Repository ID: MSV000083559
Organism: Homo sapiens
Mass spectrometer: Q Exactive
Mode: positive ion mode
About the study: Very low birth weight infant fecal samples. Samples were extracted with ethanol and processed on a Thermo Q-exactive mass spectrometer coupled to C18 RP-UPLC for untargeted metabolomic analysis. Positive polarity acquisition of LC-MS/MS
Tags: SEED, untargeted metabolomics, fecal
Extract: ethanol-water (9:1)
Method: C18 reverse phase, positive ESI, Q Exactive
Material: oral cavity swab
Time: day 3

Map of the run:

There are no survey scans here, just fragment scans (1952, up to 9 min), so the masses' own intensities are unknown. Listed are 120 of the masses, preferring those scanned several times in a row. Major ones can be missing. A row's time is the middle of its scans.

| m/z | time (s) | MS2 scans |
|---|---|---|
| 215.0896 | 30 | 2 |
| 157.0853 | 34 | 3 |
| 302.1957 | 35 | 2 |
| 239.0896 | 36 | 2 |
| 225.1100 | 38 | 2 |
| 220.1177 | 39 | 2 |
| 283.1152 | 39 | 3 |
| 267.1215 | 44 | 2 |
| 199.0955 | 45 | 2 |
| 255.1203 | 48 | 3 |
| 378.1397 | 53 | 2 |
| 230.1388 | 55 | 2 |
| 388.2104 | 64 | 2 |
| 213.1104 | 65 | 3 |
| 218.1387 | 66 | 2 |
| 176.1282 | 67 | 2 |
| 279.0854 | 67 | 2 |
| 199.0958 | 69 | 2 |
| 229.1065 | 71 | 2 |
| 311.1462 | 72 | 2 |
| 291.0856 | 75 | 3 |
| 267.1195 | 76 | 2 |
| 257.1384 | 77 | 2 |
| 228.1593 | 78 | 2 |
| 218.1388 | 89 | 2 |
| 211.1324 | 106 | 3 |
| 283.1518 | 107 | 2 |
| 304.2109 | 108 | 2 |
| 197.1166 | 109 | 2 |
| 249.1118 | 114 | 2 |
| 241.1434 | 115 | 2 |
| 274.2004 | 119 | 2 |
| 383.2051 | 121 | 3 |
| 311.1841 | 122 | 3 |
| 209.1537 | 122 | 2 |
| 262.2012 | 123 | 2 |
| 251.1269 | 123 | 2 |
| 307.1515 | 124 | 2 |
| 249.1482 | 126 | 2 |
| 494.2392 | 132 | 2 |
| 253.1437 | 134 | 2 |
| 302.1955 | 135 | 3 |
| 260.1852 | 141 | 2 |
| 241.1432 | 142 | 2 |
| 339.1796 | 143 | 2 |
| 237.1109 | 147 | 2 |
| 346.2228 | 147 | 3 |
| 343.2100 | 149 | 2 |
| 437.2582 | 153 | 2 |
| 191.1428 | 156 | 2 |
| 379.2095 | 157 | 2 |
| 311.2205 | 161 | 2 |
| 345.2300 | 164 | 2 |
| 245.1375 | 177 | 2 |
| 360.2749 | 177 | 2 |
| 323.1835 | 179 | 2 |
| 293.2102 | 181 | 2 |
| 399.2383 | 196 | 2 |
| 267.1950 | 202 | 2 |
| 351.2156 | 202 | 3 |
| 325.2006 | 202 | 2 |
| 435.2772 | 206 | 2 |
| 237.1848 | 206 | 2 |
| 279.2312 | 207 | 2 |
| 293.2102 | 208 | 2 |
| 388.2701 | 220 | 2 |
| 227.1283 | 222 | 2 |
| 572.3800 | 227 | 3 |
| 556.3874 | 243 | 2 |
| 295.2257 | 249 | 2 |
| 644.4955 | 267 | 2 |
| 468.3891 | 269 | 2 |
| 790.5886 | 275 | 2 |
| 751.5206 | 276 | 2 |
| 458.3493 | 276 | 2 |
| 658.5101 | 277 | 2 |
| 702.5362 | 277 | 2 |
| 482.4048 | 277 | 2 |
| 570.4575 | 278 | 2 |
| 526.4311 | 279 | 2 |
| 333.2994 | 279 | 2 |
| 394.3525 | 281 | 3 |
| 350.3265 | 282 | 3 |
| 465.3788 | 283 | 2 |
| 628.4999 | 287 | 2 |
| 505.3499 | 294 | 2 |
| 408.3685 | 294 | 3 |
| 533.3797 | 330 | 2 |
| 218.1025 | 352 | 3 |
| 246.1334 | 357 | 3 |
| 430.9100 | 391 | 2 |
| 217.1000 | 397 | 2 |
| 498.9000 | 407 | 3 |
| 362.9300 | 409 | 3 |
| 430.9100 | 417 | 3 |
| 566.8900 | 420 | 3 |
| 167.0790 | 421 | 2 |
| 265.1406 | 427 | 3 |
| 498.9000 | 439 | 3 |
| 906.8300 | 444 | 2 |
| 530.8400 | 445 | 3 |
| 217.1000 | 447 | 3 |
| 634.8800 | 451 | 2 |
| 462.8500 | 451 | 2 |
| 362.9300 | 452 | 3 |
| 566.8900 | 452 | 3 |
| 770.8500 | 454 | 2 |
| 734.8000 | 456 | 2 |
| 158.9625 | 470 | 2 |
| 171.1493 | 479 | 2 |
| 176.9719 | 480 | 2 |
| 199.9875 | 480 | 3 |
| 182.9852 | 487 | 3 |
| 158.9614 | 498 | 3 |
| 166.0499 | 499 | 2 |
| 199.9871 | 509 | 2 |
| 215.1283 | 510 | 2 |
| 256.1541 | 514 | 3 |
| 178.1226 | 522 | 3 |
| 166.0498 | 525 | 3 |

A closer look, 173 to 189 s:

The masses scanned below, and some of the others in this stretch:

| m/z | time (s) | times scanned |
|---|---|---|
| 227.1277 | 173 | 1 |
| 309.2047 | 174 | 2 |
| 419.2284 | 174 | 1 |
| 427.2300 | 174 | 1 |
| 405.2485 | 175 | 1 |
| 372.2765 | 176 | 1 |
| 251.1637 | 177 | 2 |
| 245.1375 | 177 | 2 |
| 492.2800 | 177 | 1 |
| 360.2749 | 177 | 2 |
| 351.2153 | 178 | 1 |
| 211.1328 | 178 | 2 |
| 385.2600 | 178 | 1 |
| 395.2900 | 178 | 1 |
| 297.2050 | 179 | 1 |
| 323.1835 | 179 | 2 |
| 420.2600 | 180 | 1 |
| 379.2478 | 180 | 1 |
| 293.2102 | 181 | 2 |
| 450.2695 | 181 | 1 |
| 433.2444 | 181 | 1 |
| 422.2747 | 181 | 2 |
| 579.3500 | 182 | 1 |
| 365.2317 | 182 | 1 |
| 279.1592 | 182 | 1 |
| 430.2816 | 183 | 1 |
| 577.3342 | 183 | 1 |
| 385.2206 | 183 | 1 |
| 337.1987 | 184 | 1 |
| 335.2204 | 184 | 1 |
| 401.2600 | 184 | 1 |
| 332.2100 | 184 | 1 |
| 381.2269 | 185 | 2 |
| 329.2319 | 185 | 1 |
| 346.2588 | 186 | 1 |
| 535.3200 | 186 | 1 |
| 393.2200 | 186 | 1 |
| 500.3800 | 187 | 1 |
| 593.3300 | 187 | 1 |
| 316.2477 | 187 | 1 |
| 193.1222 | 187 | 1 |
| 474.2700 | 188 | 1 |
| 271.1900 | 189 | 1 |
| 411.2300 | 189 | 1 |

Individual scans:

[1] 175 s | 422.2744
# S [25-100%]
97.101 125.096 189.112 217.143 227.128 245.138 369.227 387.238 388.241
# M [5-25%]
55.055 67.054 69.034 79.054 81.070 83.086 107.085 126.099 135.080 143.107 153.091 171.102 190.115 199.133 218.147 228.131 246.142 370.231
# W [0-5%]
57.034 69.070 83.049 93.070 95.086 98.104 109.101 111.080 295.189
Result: Best ion formula, uncertain: C20H40NO8+.
Peaks:
- 387.238 C20H35O7+
- 369.227 C20H33O6+
- 245.138 C12H21O5+
- 227.128 C12H19O4+
- 217.143 C11H21O4+
- 199.133 C11H19O3+
- 189.112 C9H17O4+
- 171.102 C9H15O3+
- 153.091 C9H13O2+
- 143.107 C8H15O2+
- 107.085 C8H11+
- 97.101 C7H13+
- 93.070 C7H9+
- 83.086 C6H11+
- 81.070 C6H9+
- 79.054 C6H7+
- 69.070 C5H9+
- 69.034 C4H5O+
- 67.054 C5H7+
- 55.055 C4H7+

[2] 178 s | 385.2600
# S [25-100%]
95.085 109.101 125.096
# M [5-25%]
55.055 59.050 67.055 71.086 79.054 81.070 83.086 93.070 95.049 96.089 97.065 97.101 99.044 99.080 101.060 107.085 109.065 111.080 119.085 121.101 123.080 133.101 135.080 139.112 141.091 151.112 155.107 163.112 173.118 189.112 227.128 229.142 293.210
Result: Best ion formula, uncertain: C21H37O6+. Estimated probability 0.74.
Peaks:
- 293.210 C18H29O3+
- 229.142 C12H21O4+
- 227.128 C12H19O4+
- 189.112 C9H17O4+
- 173.118 C9H17O3+
- 163.112 C11H15O+
- 155.107 C9H15O2+
- 151.112 C10H15O+
- 141.091 C8H13O2+
- 139.112 C9H15O+
- 119.085 C9H11+
- 111.080 C7H11O+
- 109.101 C8H13+
- 109.065 C7H9O+
- 107.085 C8H11+
- 101.060 C5H9O2+
- 99.080 C6H11O+
- 99.044 C5H7O2+
- 97.101 C7H13+
- 97.065 C6H9O+
- 95.085 C7H11+
- 95.049 C6H7O+
- 93.070 C7H9+
- 83.086 C6H11+
- 81.070 C6H9+
- 79.054 C6H7+
- 71.086 C5H11+
- 67.055 C5H7+
- 59.050 C3H7O+
- 55.055 C4H7+

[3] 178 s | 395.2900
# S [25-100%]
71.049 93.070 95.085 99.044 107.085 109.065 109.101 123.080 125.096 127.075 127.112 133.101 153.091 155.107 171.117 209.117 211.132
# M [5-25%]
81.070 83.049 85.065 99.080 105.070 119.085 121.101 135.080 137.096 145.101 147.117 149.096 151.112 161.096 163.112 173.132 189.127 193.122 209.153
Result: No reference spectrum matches. Tentative formulas, best first: C22H39N2O4+, score 0.43. Small ions: 147.117 C11H15+, 145.101 C11H13+, 119.085 C9H11+, 109.101 C8H13+, 107.085 C8H11+, 105.070 C8H9+, 95.085 C7H11+, 93.070 C7H9+, 81.070 C6H9+.

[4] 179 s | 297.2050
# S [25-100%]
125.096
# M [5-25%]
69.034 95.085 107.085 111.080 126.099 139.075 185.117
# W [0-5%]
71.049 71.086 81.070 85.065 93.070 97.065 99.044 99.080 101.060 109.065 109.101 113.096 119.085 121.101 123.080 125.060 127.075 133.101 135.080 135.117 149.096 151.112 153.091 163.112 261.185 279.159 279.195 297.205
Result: Best ion formula, uncertain: C17H29O4+. Estimated probability 0.81.
Peaks:
- 297.205 C17H29O4+ precursor
- 185.117 C10H17O3+
- 139.075 C8H11O2+
- 111.080 C7H11O+
- 109.065 C7H9O+
- 107.085 C8H11+
- 95.085 C7H11+
- 81.070 C6H9+
- 69.034 C4H5O+

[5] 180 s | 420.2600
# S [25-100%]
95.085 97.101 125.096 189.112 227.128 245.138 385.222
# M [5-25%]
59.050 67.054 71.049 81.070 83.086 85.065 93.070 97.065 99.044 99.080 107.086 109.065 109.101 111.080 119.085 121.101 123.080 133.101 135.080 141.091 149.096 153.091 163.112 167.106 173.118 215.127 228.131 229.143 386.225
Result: Best ion formula, uncertain: C20H38NO8+.
Peaks:
- 385.222 C20H33O7+
- 245.138 C12H21O5+
- 229.143 C12H21O4+
- 227.128 C12H19O4+
- 215.127 C11H19O4+
- 189.112 C9H17O4+
- 173.118 C9H17O3+
- 167.106 C10H15O2+
- 163.112 C11H15O+
- 153.091 C9H13O2+
- 141.091 C8H13O2+
- 119.085 C9H11+
- 111.080 C7H11O+
- 109.101 C8H13+
- 109.065 C7H9O+
- 107.086 C8H11+
- 99.080 C6H11O+
- 99.044 C5H7O2+
- 97.101 C7H13+
- 97.065 C6H9O+
- 95.085 C7H11+
- 93.070 C7H9+
- 85.065 C5H9O+
- 83.086 C6H11+
- 81.070 C6H9+
- 71.049 C4H7O+
- 67.054 C5H7+
- 59.050 C3H7O+

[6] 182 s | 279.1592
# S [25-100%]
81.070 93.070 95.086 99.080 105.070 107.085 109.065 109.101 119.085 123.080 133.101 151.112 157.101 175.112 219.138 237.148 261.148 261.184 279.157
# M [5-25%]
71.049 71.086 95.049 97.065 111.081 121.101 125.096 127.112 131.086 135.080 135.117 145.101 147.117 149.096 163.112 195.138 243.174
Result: The ion is C16H23O4+. Estimated probability 0.98.
Peaks:
- 279.157 C16H23O4+ precursor
- 261.148 C16H21O3+
- 237.148 C14H21O3+
- 219.138 C14H19O2+
- 195.138 C12H19O2+
- 175.112 C12H15O+
- 163.112 C11H15O+
- 157.101 C12H13+
- 151.112 C10H15O+
- 147.117 C11H15+
- 145.101 C11H13+
- 135.117 C10H15+
- 131.086 C10H11+
- 127.112 C8H15O+
- 119.085 C9H11+
- 111.081 C7H11O+
- 109.101 C8H13+
- 109.065 C7H9O+
- 107.085 C8H11+
- 105.070 C8H9+
- 99.080 C6H11O+
- 97.065 C6H9O+
- 95.086 C7H11+
- 95.049 C6H7O+
- 93.070 C7H9+
- 81.070 C6H9+
- 71.086 C5H11+
- 71.049 C4H7O+

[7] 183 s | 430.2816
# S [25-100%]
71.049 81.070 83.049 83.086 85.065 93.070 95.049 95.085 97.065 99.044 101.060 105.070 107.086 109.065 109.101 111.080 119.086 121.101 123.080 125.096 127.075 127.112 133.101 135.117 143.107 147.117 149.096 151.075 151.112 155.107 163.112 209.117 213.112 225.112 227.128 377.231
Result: C22H40NO7+; most likely C22H36O7 as [M+NH4]+. No structure assigned. Estimated probability 0.97.
Peaks:
- 377.231 C22H33O5+
- 227.128 C12H19O4+
- 225.112 C12H17O4+
- 213.112 C11H17O4+
- 209.117 C12H17O3+
- 163.112 C11H15O+
- 155.107 C9H15O2+
- 151.112 C10H15O+
- 151.075 C9H11O2+
- 147.117 C11H15+
- 143.107 C8H15O2+
- 135.117 C10H15+
- 127.112 C8H15O+
- 127.075 C7H11O2+
- 119.086 C9H11+
- 111.080 C7H11O+
- 109.101 C8H13+
- 109.065 C7H9O+
- 107.086 C8H11+
- 105.070 C8H9+
- 101.060 C5H9O2+
- 99.044 C5H7O2+
- 97.065 C6H9O+
- 95.085 C7H11+
- 95.049 C6H7O+
- 93.070 C7H9+
- 85.065 C5H9O+
- 83.086 C6H11+
- 83.049 C5H7O+
- 81.070 C6H9+
- 71.049 C4H7O+

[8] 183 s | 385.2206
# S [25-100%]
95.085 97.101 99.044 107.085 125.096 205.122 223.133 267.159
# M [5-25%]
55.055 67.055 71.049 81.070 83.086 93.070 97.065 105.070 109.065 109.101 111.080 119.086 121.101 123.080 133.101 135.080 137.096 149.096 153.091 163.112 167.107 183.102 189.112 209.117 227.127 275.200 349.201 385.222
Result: The ion is C20H33O7+. Another ion of the same compound would help confirm this. Estimated probability 0.95.
Peaks:
- 385.222 C20H33O7+ precursor
- 349.201 C20H29O5+
- 275.200 C18H27O2+
- 267.159 C15H23O4+
- 227.127 C12H19O4+
- 223.133 C13H19O3+
- 209.117 C12H17O3+
- 205.122 C13H17O2+
- 189.112 C9H17O4+
- 183.102 C10H15O3+
- 167.107 C10H15O2+
- 163.112 C11H15O+
- 153.091 C9H13O2+
- 137.096 C9H13O+
- 119.086 C9H11+
- 111.080 C7H11O+
- 109.101 C8H13+
- 109.065 C7H9O+
- 107.085 C8H11+
- 105.070 C8H9+
- 99.044 C5H7O2+
- 97.101 C7H13+
- 97.065 C6H9O+
- 95.085 C7H11+
- 93.070 C7H9+
- 83.086 C6H11+
- 81.070 C6H9+
- 71.049 C4H7O+
- 67.055 C5H7+
- 55.055 C4H7+

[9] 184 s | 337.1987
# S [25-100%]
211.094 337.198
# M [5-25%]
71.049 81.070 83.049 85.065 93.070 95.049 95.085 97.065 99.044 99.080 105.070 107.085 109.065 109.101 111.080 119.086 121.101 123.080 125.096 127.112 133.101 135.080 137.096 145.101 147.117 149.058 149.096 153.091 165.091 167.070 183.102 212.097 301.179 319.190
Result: Best ion formula, uncertain: C19H29O5+. A better scan would help confirm this. Estimated probability 0.85.
Peaks:
- 337.198 C19H29O5+ precursor
- 319.190 C19H27O4+
- 301.179 C19H25O3+
- 183.102 C10H15O3+
- 167.070 C9H11O3+
- 165.091 C10H13O2+
- 153.091 C9H13O2+
- 147.117 C11H15+
- 145.101 C11H13+
- 137.096 C9H13O+
- 127.112 C8H15O+
- 119.086 C9H11+
- 111.080 C7H11O+
- 109.101 C8H13+
- 109.065 C7H9O+
- 107.085 C8H11+
- 105.070 C8H9+
- 99.080 C6H11O+
- 99.044 C5H7O2+
- 97.065 C6H9O+
- 95.085 C7H11+
- 95.049 C6H7O+
- 93.070 C7H9+
- 85.065 C5H9O+
- 83.049 C5H7O+
- 81.070 C6H9+
- 71.049 C4H7O+

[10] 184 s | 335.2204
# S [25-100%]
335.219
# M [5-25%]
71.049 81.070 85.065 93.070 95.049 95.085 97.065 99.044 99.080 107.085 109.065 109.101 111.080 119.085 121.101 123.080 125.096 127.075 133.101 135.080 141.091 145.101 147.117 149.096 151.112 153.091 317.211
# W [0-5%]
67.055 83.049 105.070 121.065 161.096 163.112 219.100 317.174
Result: The ion is C20H31O4+. Estimated probability 1.00.
Peaks:
- 335.219 C20H31O4+ precursor
- 317.211 C20H29O3+
- 219.100 C13H15O3+
- 163.112 C11H15O+
- 161.096 C11H13O+
- 153.091 C9H13O2+
- 151.112 C10H15O+
- 147.117 C11H15+
- 145.101 C11H13+
- 141.091 C8H13O2+
- 127.075 C7H11O2+
- 121.065 C8H9O+
- 119.085 C9H11+
- 111.080 C7H11O+
- 109.101 C8H13+
- 109.065 C7H9O+
- 107.085 C8H11+
- 105.070 C8H9+
- 99.080 C6H11O+
- 99.044 C5H7O2+
- 97.065 C6H9O+
- 95.085 C7H11+
- 95.049 C6H7O+
- 93.070 C7H9+
- 85.065 C5H9O+
- 83.049 C5H7O+
- 81.070 C6H9+
- 71.049 C4H7O+
- 67.055 C5H7+

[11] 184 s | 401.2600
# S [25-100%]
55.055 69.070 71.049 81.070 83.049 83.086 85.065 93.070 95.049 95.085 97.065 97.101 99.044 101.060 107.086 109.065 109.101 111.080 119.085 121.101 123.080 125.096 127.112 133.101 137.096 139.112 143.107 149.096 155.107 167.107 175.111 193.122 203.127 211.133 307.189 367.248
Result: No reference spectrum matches. No confident formula. Small ions: 119.085 C9H11+, 109.101 C8H13+, 107.086 C8H11+, 97.101 C7H13+, 95.085 C7H11+, 93.070 C7H9+, 83.086 C6H11+, 81.070 C6H9+, 69.070 C5H9+, 55.055 C4H7+.

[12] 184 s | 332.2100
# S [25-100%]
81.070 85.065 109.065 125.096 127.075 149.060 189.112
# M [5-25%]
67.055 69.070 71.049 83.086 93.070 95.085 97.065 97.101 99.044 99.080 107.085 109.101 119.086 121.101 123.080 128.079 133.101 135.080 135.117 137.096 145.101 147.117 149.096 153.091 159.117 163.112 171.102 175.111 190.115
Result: C16H30NO6+; most likely C16H26O6 as [M+NH4]+. No structure assigned. Estimated probability 0.90.
Peaks:
- 189.112 C9H17O4+
- 175.111 C12H15O+
- 171.102 C9H15O3+
- 163.112 C11H15O+
- 159.117 C12H15+
- 153.091 C9H13O2+
- 149.060 C9H9O2+
- 147.117 C11H15+
- 145.101 C11H13+
- 137.096 C9H13O+
- 135.117 C10H15+
- 127.075 C7H11O2+
- 119.086 C9H11+
- 109.101 C8H13+
- 109.065 C7H9O+
- 107.085 C8H11+
- 99.080 C6H11O+
- 99.044 C5H7O2+
- 97.101 C7H13+
- 97.065 C6H9O+
- 95.085 C7H11+
- 93.070 C7H9+
- 85.065 C5H9O+
- 83.086 C6H11+
- 81.070 C6H9+
- 71.049 C4H7O+
- 69.070 C5H9+
- 67.055 C5H7+

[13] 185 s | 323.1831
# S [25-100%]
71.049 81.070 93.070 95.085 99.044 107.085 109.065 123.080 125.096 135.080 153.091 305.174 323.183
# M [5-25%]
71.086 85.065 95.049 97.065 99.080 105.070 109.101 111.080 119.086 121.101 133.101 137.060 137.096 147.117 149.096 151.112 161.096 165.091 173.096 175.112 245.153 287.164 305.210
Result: The ion is C18H27O5+. A better scan would help confirm this. Estimated probability 0.94.
Peaks:
- 323.183 C18H27O5+ precursor
- 305.174 C18H25O4+
- 287.164 C18H23O3+
- 245.153 C16H21O2+
- 175.112 C12H15O+
- 173.096 C12H13O+
- 165.091 C10H13O2+
- 161.096 C11H13O+
- 153.091 C9H13O2+
- 151.112 C10H15O+
- 147.117 C11H15+
- 137.096 C9H13O+
- 137.060 C8H9O2+
- 119.086 C9H11+
- 111.080 C7H11O+
- 109.101 C8H13+
- 109.065 C7H9O+
- 107.085 C8H11+
- 105.070 C8H9+
- 99.080 C6H11O+
- 99.044 C5H7O2+
- 97.065 C6H9O+
- 95.085 C7H11+
- 95.049 C6H7O+
- 93.070 C7H9+
- 85.065 C5H9O+
- 81.070 C6H9+
- 71.086 C5H11+
- 71.049 C4H7O+

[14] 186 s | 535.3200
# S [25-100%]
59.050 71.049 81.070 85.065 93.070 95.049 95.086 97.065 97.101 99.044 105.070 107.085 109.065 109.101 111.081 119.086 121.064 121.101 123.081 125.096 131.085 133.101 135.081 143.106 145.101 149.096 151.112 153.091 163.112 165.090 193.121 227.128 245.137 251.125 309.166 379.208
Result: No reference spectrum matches. No confident formula. Small ions: 145.101 C11H13+, 119.086 C9H11+, 109.101 C8H13+, 107.085 C8H11+, 105.070 C8H9+, 97.101 C7H13+, 95.086 C7H11+, 93.070 C7H9+, 81.070 C6H9+, 59.050 C3H7O+.

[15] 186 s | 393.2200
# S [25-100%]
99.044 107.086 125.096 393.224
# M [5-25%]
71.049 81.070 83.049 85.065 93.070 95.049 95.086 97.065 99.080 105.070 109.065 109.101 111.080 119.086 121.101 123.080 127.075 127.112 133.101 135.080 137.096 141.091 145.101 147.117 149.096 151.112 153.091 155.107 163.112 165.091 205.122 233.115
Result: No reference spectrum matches. No confident formula. Small ions: 147.117 C11H15+, 145.101 C11H13+, 119.086 C9H11+, 109.101 C8H13+, 107.086 C8H11+, 105.070 C8H9+, 95.086 C7H11+, 93.070 C7H9+, 81.070 C6H9+.

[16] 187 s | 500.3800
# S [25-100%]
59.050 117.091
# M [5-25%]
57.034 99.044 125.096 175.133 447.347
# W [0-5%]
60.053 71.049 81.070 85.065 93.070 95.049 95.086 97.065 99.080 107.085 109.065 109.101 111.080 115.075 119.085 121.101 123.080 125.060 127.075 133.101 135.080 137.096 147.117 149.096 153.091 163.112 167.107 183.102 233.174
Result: [M+NH4]+ of C24H50O9; best candidate, uncertain: PPG (8), CC(O)COC(C)COC(C)COC(C)COC(C)COC(C)COC(C)COC(C)CO. Estimated probability 0.59.
Candidates for C24H50O9 [M+NH4]+, with the chance of each:
- 0.59 PPG (8), CC(O)COC(C)COC(C)COC(C)COC(C)COC(C)COC(C)COC(C)CO
- 0.08 CC(O)COC(C)COC(C)COC(C)COCC(C)OCC(C)OCC(C)OCC(C)O
- 0.33 other
Peaks:
- 233.174 C12H25O4+
- 175.133 C9H19O3+
- 117.091 C6H13O2+
- 115.075 C6H11O2+
- 107.085 C8H11+
- 99.044 C5H7O2+
- 95.086 C7H11+
- 59.050 C3H7O+
- 57.034 C3H5O+

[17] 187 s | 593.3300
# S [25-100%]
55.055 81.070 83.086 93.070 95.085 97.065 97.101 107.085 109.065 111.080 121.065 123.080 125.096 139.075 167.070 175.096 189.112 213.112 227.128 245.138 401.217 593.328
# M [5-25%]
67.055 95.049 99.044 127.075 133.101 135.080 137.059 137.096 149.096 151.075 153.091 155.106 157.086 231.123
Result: C30H50NaO10+; most likely C30H50O10 as [M+Na]+. No structure assigned. Another ion of the same compound would help confirm this. Estimated probability 0.71.
Peaks:
- 593.328 C30H50NaO10+ precursor
- 231.123 C11H19O5+
- 227.128 C12H19O4+
- 213.112 C11H17O4+
- 189.112 C9H17O4+
- 175.096 C8H15O4+
- 167.070 C9H11O3+
- 157.086 C8H13O3+
- 155.106 C9H15O2+
- 153.091 C9H13O2+
- 151.075 C9H11O2+
- 139.075 C8H11O2+
- 137.096 C9H13O+
- 137.059 C8H9O2+
- 127.075 C7H11O2+
- 121.065 C8H9O+
- 111.080 C7H11O+
- 109.065 C7H9O+
- 107.085 C8H11+
- 99.044 C5H7O2+
- 97.101 C7H13+
- 97.065 C6H9O+
- 95.085 C7H11+
- 95.049 C6H7O+
- 93.070 C7H9+
- 83.086 C6H11+
- 81.070 C6H9+
- 67.055 C5H7+
- 55.055 C4H7+

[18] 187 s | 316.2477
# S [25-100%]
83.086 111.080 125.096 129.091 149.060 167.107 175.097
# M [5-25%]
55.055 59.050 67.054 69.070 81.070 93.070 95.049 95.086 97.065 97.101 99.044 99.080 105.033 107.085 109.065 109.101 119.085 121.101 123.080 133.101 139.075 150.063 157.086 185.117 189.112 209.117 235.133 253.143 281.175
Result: The ion is C17H34NO4+. A better scan would help confirm this. Estimated probability 0.96.
Peaks:
- 189.112 C9H17O4+
- 185.117 C10H17O3+
- 175.097 C8H15O4+
- 167.107 C10H15O2+
- 157.086 C8H13O3+
- 149.060 C9H9O2+
- 139.075 C8H11O2+
- 129.091 C7H13O2+
- 119.085 C9H11+
- 111.080 C7H11O+
- 109.101 C8H13+
- 109.065 C7H9O+
- 107.085 C8H11+
- 105.033 C7H5O+
- 99.080 C6H11O+
- 99.044 C5H7O2+
- 97.101 C7H13+
- 97.065 C6H9O+
- 95.086 C7H11+
- 95.049 C6H7O+
- 93.070 C7H9+
- 83.086 C6H11+
- 81.070 C6H9+
- 69.070 C5H9+
- 67.054 C5H7+
- 59.050 C3H7O+
- 55.055 C4H7+

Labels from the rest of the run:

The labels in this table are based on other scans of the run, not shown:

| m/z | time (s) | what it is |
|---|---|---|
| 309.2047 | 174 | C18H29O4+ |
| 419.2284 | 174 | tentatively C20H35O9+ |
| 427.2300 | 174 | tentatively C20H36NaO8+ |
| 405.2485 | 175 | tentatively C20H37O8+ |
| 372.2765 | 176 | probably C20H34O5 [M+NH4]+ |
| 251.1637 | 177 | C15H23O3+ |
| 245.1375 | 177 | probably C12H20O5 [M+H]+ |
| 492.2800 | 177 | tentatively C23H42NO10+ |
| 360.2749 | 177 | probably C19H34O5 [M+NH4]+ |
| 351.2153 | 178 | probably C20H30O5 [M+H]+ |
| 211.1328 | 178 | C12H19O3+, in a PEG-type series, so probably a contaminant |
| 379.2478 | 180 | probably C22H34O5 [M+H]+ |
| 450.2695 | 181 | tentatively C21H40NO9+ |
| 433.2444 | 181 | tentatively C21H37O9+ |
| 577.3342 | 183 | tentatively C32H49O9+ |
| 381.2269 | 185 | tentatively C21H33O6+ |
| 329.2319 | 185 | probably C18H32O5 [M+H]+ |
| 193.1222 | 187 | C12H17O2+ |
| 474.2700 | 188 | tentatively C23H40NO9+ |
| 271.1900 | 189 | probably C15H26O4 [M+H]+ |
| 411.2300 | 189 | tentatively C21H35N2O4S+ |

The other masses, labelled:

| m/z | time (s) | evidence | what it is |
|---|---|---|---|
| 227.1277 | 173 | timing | probably [M+H-H2O]+ of the molecule that gives 245.1375 (C12H20O5) |
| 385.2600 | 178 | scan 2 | tentatively C21H37O6+ |
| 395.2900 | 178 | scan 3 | unknown |
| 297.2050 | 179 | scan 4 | tentatively C17H29O4+ |
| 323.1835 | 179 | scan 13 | probably C18H27O5+ |
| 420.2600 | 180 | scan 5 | tentatively C20H38NO8+ |
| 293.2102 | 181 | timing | probably [M+H-2H2O]+ of the molecule that gives 329.2319 (C18H32O5) |
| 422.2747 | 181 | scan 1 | tentatively C20H40NO8+ |
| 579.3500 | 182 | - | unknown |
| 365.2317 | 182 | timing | probably [M+Na]+ of the molecule that gives 360.2749 (C19H34O5) |
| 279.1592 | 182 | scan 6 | C16H23O4+ |
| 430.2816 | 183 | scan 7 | probably C22H36O7 [M+NH4]+ |
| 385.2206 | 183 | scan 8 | probably C20H33O7+ |
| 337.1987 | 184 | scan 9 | tentatively C19H29O5+ |
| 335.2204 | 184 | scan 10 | C20H31O4+ |
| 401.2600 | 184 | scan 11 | unknown |
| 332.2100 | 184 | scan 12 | probably C16H26O6 [M+NH4]+ |
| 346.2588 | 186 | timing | probably [M+NH4]+ of the molecule that gives 329.2319 (C18H32O5) |
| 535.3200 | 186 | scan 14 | unknown |
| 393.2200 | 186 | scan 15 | unknown |
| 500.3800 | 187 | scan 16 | tentatively PPG (8), C24H50O9 [M+NH4]+, usually a lab contaminant |
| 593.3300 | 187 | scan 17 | probably C30H50O10 [M+Na]+ |
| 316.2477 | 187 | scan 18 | probably C17H34NO4+ |

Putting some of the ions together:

- At 177 s, 2 masses probably come from one molecule, C12H20O5: 245.1375 [M+H]+ and 227.1277 [M+H-H2O]+.
- At 177 s, 2 masses probably come from one molecule, C19H34O5: 360.2749 [M+NH4]+ and 365.2317 [M+Na]+.
- At 185 s, 3 masses probably come from one molecule, C18H32O5: 329.2319 [M+H]+, 346.2588 [M+NH4]+ and 293.2102 [M+H-2H2O]+.